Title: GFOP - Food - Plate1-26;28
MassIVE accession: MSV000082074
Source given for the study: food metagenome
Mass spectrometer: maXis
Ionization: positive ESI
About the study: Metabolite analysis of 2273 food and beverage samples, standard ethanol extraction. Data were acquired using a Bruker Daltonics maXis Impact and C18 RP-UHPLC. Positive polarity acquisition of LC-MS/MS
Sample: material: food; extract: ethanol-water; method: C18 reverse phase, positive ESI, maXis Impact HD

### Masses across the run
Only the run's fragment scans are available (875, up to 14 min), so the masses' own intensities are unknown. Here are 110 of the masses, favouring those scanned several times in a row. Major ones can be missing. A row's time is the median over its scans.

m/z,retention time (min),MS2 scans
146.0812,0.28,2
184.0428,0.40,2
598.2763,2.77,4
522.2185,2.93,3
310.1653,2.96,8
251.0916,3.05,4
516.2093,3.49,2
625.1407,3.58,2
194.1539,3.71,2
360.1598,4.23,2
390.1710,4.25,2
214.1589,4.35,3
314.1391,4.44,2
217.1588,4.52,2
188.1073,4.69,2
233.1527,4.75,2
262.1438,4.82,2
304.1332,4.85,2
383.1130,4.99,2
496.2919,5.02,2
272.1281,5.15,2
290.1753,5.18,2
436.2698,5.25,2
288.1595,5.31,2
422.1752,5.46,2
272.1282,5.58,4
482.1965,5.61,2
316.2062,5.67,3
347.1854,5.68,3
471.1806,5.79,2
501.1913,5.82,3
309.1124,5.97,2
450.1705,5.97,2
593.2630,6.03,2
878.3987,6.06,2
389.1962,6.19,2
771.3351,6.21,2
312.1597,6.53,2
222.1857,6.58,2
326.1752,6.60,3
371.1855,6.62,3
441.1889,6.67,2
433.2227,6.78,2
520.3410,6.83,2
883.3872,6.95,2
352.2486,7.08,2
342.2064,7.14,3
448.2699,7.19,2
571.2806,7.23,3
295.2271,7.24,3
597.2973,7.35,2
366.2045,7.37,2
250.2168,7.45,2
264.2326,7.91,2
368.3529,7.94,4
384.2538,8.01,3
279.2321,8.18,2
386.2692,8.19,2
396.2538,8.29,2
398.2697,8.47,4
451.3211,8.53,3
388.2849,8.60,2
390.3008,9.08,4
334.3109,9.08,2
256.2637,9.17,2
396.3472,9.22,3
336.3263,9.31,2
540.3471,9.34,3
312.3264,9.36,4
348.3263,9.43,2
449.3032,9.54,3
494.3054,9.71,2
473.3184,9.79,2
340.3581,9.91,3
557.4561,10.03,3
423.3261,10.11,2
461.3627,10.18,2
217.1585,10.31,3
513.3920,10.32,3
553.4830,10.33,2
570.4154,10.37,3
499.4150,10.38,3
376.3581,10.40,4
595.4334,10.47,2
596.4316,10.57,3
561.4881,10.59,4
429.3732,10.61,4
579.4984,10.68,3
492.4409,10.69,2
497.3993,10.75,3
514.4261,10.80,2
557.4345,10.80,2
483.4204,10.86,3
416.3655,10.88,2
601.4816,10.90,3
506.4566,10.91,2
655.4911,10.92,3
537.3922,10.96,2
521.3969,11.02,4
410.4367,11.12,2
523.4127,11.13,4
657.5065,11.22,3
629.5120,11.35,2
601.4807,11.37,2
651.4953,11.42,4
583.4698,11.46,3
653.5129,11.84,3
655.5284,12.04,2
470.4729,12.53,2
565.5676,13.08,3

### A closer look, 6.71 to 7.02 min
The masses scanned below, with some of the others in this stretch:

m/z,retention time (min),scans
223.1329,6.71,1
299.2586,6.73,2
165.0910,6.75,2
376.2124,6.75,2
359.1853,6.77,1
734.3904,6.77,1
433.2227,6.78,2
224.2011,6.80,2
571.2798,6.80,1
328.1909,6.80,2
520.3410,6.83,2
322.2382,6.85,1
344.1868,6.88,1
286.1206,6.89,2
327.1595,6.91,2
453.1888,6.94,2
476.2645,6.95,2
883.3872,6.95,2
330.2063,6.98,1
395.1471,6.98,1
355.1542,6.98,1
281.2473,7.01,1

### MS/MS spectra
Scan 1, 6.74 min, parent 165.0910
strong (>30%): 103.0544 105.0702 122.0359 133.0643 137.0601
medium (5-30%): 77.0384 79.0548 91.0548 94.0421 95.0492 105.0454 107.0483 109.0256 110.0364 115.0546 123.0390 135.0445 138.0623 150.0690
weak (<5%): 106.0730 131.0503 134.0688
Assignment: Tentatively Isoeugenol, CC=Cc1ccc(O)c(OC)c1 or a related isomer (C10H12O2, [M+H]+).
Peak assignments:
  137.0601 C8H9O2+ (loss of C2H4)
  135.0445 C8H7O2+ (loss of C2H6)
  133.0643 C9H9O+ (loss of CH4O)
  122.0359 C7H6O2+•
  115.0546 C9H7+
  107.0483 C7H7O+ (loss of C3H6O)
  105.0702 C8H9+ (loss of C2H4O2)
  103.0544 C8H7+ (loss of C2H6O2)
  95.0492 C6H7O+ (loss of C4H6O)
  94.0421 C6H6O+•
  91.0548 C7H7+ (loss of C3H6O2)
  79.0548 C6H7+ (loss of C4H6O2)
  77.0384 C6H5+ (loss of C4H8O2)
Structure candidates for C10H12O2 [M+H]+, most likely first:
  Isoeugenol, CC=Cc1ccc(O)c(OC)c1 (34%)
  2-methoxy-5-[(E)-prop-1-enyl]phenol, CC=Cc1ccc(OC)c(O)c1 (7%)
  not listed (59%)

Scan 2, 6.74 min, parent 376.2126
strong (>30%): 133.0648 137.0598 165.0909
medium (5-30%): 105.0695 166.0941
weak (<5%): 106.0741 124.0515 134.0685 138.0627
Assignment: [M+NH4]+ of C21H26O5; best candidate, uncertain: C=CCc1cc(OC)c(OC(C)Cc2ccc(O)c(OC)c2)c(OC)c1.
Peak assignments:
  165.0909 C10H13O2+
  137.0598 C8H9O2+
  133.0648 C9H9O+
  105.0695 C8H9+
Structure candidates for C21H26O5 [M+NH4]+, most likely first:
  C=CCc1cc(OC)c(OC(C)Cc2ccc(O)c(OC)c2)c(OC)c1 (65%)
  not listed (35%)

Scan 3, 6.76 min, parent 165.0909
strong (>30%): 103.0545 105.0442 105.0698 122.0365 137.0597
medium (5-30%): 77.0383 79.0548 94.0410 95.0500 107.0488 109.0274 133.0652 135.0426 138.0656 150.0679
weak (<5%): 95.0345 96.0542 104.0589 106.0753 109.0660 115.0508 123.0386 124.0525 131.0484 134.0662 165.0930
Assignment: Tentatively Isoeugenol, CC=Cc1ccc(O)c(OC)c1 or a related isomer (C10H12O2, [M+H]+). Likely class: Phenols.
Peak assignments:
  137.0597 C8H9O2+ (loss of C2H4)
  133.0652 C9H9O+ (loss of CH4O)
  122.0365 C7H6O2+•
  109.0274 C6H5O2+ (loss of C4H8)
  107.0488 C7H7O+ (loss of C3H6O)
  105.0698 C8H9+ (loss of C2H4O2)
  103.0545 C8H7+ (loss of C2H6O2)
  95.0500 C6H7O+ (loss of C4H6O)
  94.0410 C6H6O+•
  79.0548 C6H7+ (loss of C4H6O2)
  77.0383 C6H5+ (loss of C4H8O2)
Structure candidates for C10H12O2 [M+H]+, most likely first:
  Isoeugenol, CC=Cc1ccc(O)c(OC)c1 (34%)
  2-methoxy-5-[(E)-prop-1-enyl]phenol, CC=Cc1ccc(OC)c(O)c1 (7%)
  not listed (59%)

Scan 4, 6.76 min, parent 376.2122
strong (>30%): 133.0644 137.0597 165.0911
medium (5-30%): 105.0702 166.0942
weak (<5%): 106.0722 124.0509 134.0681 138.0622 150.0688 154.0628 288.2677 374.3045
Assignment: [M+NH4]+ of C21H26O5; best candidate, uncertain: C=CCc1cc(OC)c(OC(C)Cc2ccc(O)c(OC)c2)c(OC)c1. Likely class: Phenols.
Peak assignments:
  165.0911 C10H13O2+
  137.0597 C8H9O2+
  133.0644 C9H9O+
  105.0702 C8H9+
Structure candidates for C21H26O5 [M+NH4]+, most likely first:
  C=CCc1cc(OC)c(OC(C)Cc2ccc(O)c(OC)c2)c(OC)c1 (65%)
  not listed (35%)

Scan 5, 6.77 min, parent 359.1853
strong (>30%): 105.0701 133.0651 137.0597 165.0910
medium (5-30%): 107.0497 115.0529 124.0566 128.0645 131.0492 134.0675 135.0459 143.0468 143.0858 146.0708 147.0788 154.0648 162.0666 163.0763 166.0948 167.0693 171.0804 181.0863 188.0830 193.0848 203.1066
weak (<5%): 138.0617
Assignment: Elutes with scan 2, and the two masses fit one molecule, C21H26O5, as [M+NH4]+ there and [M+H]+ here. So this ion is probably C21H27O5+.
Peak assignments:
  203.1066 C13H15O2+
  188.0830 C12H12O2+•
  181.0863 C10H13O3+
  171.0804 C12H11O+
  167.0693 C9H11O3+
  165.0910 C10H13O2+
  143.0858 C11H11+
  137.0597 C8H9O2+
  133.0651 C9H9O+
  131.0492 C9H7O+
  107.0497 C7H7O+
  105.0701 C8H9+

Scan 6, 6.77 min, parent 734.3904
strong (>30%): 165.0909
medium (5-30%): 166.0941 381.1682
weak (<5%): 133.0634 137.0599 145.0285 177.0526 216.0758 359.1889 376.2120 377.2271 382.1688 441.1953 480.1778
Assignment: Comes out with scan 2, and the two masses fit one molecule, C21H26O5, as [M+NH4]+ there and [2M+NH4]+ here. [2M+NH4]+ of C21H26O5; best candidate, uncertain: C=CCc1cc(OC)c(OC(C)Cc2ccc(O)c(OC)c2)c(OC)c1. Another ion of the same compound would help confirm this.
Peak assignments:
  381.1682 C23H25O5+
  165.0909 C10H13O2+

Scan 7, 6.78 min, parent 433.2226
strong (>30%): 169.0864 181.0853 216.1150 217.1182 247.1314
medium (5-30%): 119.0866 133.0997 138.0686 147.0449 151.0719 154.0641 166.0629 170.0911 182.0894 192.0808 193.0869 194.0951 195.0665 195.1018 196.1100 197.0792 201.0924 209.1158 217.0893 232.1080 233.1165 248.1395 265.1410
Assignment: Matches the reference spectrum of 3,4-dimethyl-2,5-bis(3,4,5-trimethoxyphenyl)oxolane. Formula C24H32O7, ion [M+H]+, structure O1C(c2cc(OC)c(OC)c(OC)c2)C(C)C(C)C1c1cc(OC)c(OC)c(OC)c1.
Peak assignments:
  233.1165 C14H17O3+
  216.1150 C14H16O2+•
  195.1018 C11H15O3+
  181.0853 C10H13O3+
  169.0864 C9H13O3+
  166.0629 C9H10O3+•

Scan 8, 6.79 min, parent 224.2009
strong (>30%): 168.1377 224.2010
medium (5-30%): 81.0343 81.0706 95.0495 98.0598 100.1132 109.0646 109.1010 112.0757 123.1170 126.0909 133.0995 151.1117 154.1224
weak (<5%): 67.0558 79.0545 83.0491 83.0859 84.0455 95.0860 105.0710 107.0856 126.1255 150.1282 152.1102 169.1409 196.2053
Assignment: Likely the lipid FA 10:2 amide of isobutylamine (C14H25NO, [M+H]+).
Peak assignments:
  224.2010 precursor
  196.2053 C13H26N+ (loss of CO)
  168.1377 C10H18NO+ (loss of C4H8)
  154.1224 C9H16NO+ (loss of C5H10)
  151.1117 C10H15O+ (loss of C4H11N)
  150.1282 C10H16N+ (loss of C4H10O)
  126.0909 C7H12NO+ (loss of C7H14)
  123.1170 C9H15+
  112.0757 C6H10NO+
  109.1010 C8H13+
  109.0646 C7H9O+
  107.0856 C8H11+
  98.0598 C5H8NO+
  95.0860 C7H11+
  95.0495 C6H7O+
  83.0859 C6H11+
  83.0491 C5H7O+
  81.0706 C6H9+
  81.0343 C5H5O+
  79.0545 C6H7+

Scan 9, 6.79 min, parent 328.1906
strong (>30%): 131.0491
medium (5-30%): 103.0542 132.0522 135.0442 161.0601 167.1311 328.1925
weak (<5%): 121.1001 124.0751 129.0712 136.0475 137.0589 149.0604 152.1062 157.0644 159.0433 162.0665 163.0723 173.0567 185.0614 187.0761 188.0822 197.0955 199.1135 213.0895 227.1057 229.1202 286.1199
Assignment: Ion formula C20H26NO3+; adduct and structure open.
Peak assignments:
  328.1925 precursor
  187.0761 C12H11O2+
  161.0601 C10H9O2+
  152.1062 C9H14NO+
  135.0442 C8H7O2+
  131.0491 C9H7O+
  103.0542 C8H7+

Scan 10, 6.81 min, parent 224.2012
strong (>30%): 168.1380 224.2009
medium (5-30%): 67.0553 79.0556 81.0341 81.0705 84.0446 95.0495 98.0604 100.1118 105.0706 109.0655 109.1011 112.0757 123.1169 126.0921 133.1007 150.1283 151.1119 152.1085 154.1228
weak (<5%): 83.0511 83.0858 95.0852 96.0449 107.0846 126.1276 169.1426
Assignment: Likely the lipid FA 10:2 amide of isobutylamine (C14H25NO, [M+H]+).
Peak assignments:
  224.2009 precursor
  168.1380 C10H18NO+ (loss of C4H8)
  154.1228 C9H16NO+ (loss of C5H10)
  151.1119 C10H15O+ (loss of C4H11N)
  150.1283 C10H16N+ (loss of C4H10O)
  126.1276 C8H16N+ (loss of C6H10O)
  126.0921 C7H12NO+ (loss of C7H14)
  123.1169 C9H15+
  112.0757 C6H10NO+
  109.1011 C8H13+
  109.0655 C7H9O+
  107.0846 C8H11+
  105.0706 C8H9+
  100.1118 C6H14N+
  98.0604 C5H8NO+
  96.0449 C5H6NO+
  95.0852 C7H11+
  95.0495 C6H7O+
  84.0446 C4H6NO+
  83.0858 C6H11+
  81.0705 C6H9+
  81.0341 C5H5O+

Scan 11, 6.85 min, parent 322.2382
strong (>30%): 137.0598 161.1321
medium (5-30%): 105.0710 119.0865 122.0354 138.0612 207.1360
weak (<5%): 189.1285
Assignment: Ion formula C19H32NO3+; adduct and structure open.
Peak assignments:
  161.1321 C12H17+
  137.0598 C8H9O2+

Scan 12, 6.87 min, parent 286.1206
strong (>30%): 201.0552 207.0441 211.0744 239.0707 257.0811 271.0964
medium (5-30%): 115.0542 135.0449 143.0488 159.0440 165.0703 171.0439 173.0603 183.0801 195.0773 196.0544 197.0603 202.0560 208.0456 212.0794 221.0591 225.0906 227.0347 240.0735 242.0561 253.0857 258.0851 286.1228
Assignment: Low-mass fragments fit 165.0703 C13H9+, 115.0542 C9H7+. Tentative formulas, best first: C13H21NO4P+ 0.30.

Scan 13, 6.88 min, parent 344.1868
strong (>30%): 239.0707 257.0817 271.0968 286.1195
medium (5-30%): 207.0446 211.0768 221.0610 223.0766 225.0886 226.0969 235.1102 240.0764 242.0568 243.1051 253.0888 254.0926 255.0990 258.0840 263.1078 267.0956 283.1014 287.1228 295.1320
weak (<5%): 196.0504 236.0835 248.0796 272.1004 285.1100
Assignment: C20H26NO4+; most likely C20H22O4 as [M+NH4]+. No structure assigned. A better scan would help confirm this.
Peak assignments:
  295.1320 C19H19O3+
  286.1195 C17H18O4+•
  271.0968 C16H15O4+ (loss of C4H11N)
  257.0817 C15H13O4+ (loss of C5H13N)
Structure candidates for C20H22O4 [M+NH4]+, most likely first:
  CC=Cc1cc(OC)c2c(c1)C(C)C(c1ccc(O)c(OC)c1)O2 (13%)
  not listed (87%)

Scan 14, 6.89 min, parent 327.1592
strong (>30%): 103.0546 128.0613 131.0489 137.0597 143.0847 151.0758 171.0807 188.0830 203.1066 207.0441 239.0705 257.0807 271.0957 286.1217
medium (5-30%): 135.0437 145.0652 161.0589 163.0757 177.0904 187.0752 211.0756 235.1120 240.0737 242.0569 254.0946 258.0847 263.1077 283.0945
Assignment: Elutes with scan 13, and the two masses fit one molecule, C20H22O4, as [M+NH4]+ there and [M+H]+ here. That would make the ion C20H23O4+.
Peak assignments:
  271.0957 C16H15O4+ (loss of C4H8)
  257.0807 C15H13O4+ (loss of C5H10)
  242.0569 C14H10O4+•
  239.0705 C15H11O3+ (loss of C5H12O)
  235.1120 C17H15O+ (loss of C3H8O3)
  211.0756 C14H11O2+
  203.1066 C13H15O2+
  188.0830 C12H12O2+•
  187.0752 C12H11O2+
  177.0904 C11H13O2+
  171.0807 C12H11O+
  163.0757 C10H11O2+
  161.0589 C10H9O2+
  151.0758 C9H11O2+
  145.0652 C10H9O+
  143.0847 C11H11+
  137.0597 C8H9O2+
  135.0437 C8H7O2+
  131.0489 C9H7O+
  128.0613 C10H8+•
  103.0546 C8H7+

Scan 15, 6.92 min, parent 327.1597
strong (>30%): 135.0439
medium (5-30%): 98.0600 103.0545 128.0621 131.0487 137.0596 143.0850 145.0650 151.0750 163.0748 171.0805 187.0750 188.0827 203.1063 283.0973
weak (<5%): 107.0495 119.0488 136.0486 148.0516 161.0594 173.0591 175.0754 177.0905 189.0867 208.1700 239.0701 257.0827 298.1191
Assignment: Appears at about the same time as scan 13, and the two masses fit one molecule, C20H22O4, as [M+NH4]+ there and [M+H]+ here. So this ion is probably C20H23O4+.
Peak assignments:
  283.0973 C17H15O4+ (loss of C3H8)
  203.1063 C13H15O2+
  188.0827 C12H12O2+•
  187.0750 C12H11O2+
  177.0905 C11H13O2+
  175.0754 C11H11O2+
  171.0805 C12H11O+
  163.0748 C10H11O2+
  151.0750 C9H11O2+
  145.0650 C10H9O+
  143.0850 C11H11+
  137.0596 C8H9O2+
  135.0439 C8H7O2+
  131.0487 C9H7O+
  103.0545 C8H7+

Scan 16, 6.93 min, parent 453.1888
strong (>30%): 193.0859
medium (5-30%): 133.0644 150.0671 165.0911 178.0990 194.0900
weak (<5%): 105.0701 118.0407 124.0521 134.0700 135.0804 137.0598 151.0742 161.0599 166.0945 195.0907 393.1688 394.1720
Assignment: Tentative: 2-(4-Allyl-2,6-dimethoxyphenoxy)-1-(3,4-dimethoxyphenyl)propyl acetate (C24H30O7, [M+Na]+), C=CCc1cc(OC)c(OC(C)C(OC(C)=O)c2ccc(OC)c(OC)c2)c(OC)c1, or a close isomer.
Peak assignments:
  393.1688 C24H25O5+
  193.0859 C11H13O3+
  165.0911 C10H13O2+
  161.0599 C10H9O2+
  133.0644 C9H9O+
  105.0701 C8H9+

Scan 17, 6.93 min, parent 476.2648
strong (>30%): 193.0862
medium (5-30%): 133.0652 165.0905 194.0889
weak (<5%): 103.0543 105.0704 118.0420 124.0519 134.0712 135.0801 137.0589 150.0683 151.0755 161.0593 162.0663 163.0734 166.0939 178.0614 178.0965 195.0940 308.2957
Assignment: C26H38NO7+; most likely C26H34O7 as [M+NH4]+. No structure assigned.
Peak assignments:
  193.0862 C11H13O3+
  165.0905 C10H13O2+
  133.0652 C9H9O+
Structure candidates for C26H34O7 [M+NH4]+, most likely first:
  C=CCc1cc(OC)c(OC(C)C(OC(=O)CCC)c2ccc(OC)c(OC)c2)c(OC)c1 (in silico) (22%)
  not listed (78%)

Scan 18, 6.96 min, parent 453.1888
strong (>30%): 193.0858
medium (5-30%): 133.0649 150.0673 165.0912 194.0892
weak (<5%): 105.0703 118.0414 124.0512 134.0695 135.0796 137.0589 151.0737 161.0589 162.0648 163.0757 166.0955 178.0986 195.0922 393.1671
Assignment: Level 3: C24H30O7 | [M+Na]+ | 2-(4-Allyl-2,6-dimethoxyphenoxy)-1-(3,4-dimethoxyphenyl)propyl acetate or isomer | C=CCc1cc(OC)c(OC(C)C(OC(C)=O)c2ccc(OC)c(OC)c2)c(OC)c1.
Peak assignments:
  393.1671 C22H26NaO5+ (loss of C2H4O2)
  193.0858 C11H13O3+
  165.0912 C10H13O2+
  163.0757 C10H11O2+
  161.0589 C10H9O2+
  151.0737 C7H12NaO2+
  137.0589 C8H9O2+
  135.0796 C9H11O+
  133.0649 C9H9O+
  105.0703 C8H9+

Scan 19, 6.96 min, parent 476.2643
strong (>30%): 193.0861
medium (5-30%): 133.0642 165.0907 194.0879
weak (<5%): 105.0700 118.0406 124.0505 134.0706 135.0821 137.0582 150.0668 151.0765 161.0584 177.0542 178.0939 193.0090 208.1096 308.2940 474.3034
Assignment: C26H38NO7+; most likely C26H34O7 as [M+NH4]+. No structure assigned. Likely class: Benzene and substituted derivatives.
Peak assignments:
  193.0861 C11H13O3+
  165.0907 C10H13O2+
  133.0642 C9H9O+
Structure candidates for C26H34O7 [M+NH4]+, most likely first:
  C=CCc1cc(OC)c(OC(C)C(OC(=O)CCC)c2ccc(OC)c(OC)c2)c(OC)c1 (in silico) (22%)
  not listed (78%)

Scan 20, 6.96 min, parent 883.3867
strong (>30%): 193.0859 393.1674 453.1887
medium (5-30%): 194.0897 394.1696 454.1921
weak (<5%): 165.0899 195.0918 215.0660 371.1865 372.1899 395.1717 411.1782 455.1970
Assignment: Comes out with scan 16, and the two masses fit one molecule, C24H30O7, as [M+Na]+ there and [2M+Na]+ here. The ion is then C48H60NaO14+.
Peak assignments:
  453.1887 C24H30NaO7+
  393.1674 C22H26NaO5+
  193.0859 C11H13O3+

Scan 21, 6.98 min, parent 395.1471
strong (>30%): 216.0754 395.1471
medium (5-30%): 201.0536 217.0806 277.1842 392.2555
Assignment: Tentatively C=CCc1cc(OC)c(OC(C)C(O)c2ccc3c(c2)OCO3)c(OC)c1 or a related isomer (C21H24O6, [M+Na]+).
Peak assignments:
  395.1471 precursor
  216.0754 C11H13NaO3+•
  201.0536 C12H9O3+
Structure candidates for C21H24O6 [M+Na]+, most likely first:
  C=CCc1cc(OC)c(OC(C)C(O)c2ccc3c(c2)OCO3)c(OC)c1 (26%)
  not listed (74%)

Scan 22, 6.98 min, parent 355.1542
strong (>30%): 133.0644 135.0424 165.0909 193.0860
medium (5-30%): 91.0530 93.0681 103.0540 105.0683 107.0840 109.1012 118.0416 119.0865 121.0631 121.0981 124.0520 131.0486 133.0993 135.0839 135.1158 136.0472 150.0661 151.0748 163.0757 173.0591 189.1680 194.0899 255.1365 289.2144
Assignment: Ion formula C21H23O5+; adduct and structure open. A better scan would help confirm this.
Peak assignments:
  193.0860 C11H13O3+
  173.0591 C11H9O2+
  165.0909 C10H13O2+
  163.0757 C10H11O2+
  151.0748 C9H11O2+
  135.1158 C10H15+
  133.0644 C9H9O+
  131.0486 C9H7O+
  124.0520 C7H8O2+•
  118.0416 C8H6O+•
  109.1012 C8H13+
  103.0540 C8H7+
Structure candidates for C21H24O6 [M+H-H2O]+, most likely first:
  Kadsurin A, C=CCC1=CC2(OC)C(C)C(c3ccc4c(c3)OCO4)OC2(OC)CC1=O (17%)
  not listed (83%)

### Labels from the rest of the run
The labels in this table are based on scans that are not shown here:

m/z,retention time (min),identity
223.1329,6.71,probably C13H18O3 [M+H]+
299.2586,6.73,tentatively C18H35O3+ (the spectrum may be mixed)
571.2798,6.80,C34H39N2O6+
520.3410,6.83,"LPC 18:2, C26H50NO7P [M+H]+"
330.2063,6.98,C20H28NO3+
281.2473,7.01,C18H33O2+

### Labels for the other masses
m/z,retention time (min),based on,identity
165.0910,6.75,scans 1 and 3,"tentatively Isoeugenol or an isomer, C10H12O2 [M+H]+"
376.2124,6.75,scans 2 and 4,"tentatively C=CCc1cc(OC)c(OC(C)Cc2ccc(O)c(OC)c2)c(OC)c1, C21H26O5 [M+NH4]+"
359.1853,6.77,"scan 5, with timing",probably [M+H]+ of the molecule that gives 376.2124 (tentatively C=CCc1cc(OC)c(OC(C)Cc2ccc(O)c(OC)c2)c(OC)c1)
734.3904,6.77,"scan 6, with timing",probably [2M+NH4]+ of the molecule that gives 376.2124 (tentatively C=CCc1cc(OC)c(OC(C)Cc2ccc(O)c(OC)c2)c(OC)c1)
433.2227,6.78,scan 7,"putatively 3,4-dimethyl-2,5-bis(3,4,5-trimethoxyphenyl)oxolane, C24H32O7 [M+H]+"
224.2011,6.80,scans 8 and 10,"likely FA 10:2 amide of isobutylamine, C14H25NO [M+H]+"
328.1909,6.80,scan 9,C20H26NO3+
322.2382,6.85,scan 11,C19H32NO3+
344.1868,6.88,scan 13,probably C20H22O4 [M+NH4]+
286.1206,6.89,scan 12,not assigned
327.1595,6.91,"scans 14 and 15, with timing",probably [M+H]+ of the molecule that gives 344.1868 (C20H22O4)
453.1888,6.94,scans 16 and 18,"tentatively 2-(4-Allyl-2,6-dimethoxyphenoxy)-1-(3,4-dimethoxyphenyl)propyl acetate or an isomer, C24H30O7 [M+Na]+"
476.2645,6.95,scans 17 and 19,probably C26H34O7 [M+NH4]+
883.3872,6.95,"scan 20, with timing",probably [2M+Na]+ of the molecule that gives 453.1888 (C24H30O7)
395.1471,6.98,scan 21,"tentatively C=CCc1cc(OC)c(OC(C)C(O)c2ccc3c(c2)OCO3)c(OC)c1 or an isomer, C21H24O6 [M+Na]+"
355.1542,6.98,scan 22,probably C21H23O5+

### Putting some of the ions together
- At 6.75 min, 3 masses probably come from one molecule, tentatively C=CCc1cc(OC)c(OC(C)Cc2ccc(O)c(OC)c2)c(OC)c1 (C21H26O5): 376.2124 [M+NH4]+, 359.1853 [M+H]+ and 734.3904 [2M+NH4]+.
- At 6.88 min, 2 masses probably come from one molecule, C20H22O4: 344.1868 [M+NH4]+ and 327.1595 [M+H]+.
- At 6.94 min, 2 masses probably come from one molecule, tentatively 2-(4-Allyl-2,6-dimethoxyphenoxy)-1-(3,4-dimethoxyphenyl)propyl acetate or an isomer (C24H30O7): 453.1888 [M+Na]+ and 883.3872 [2M+Na]+.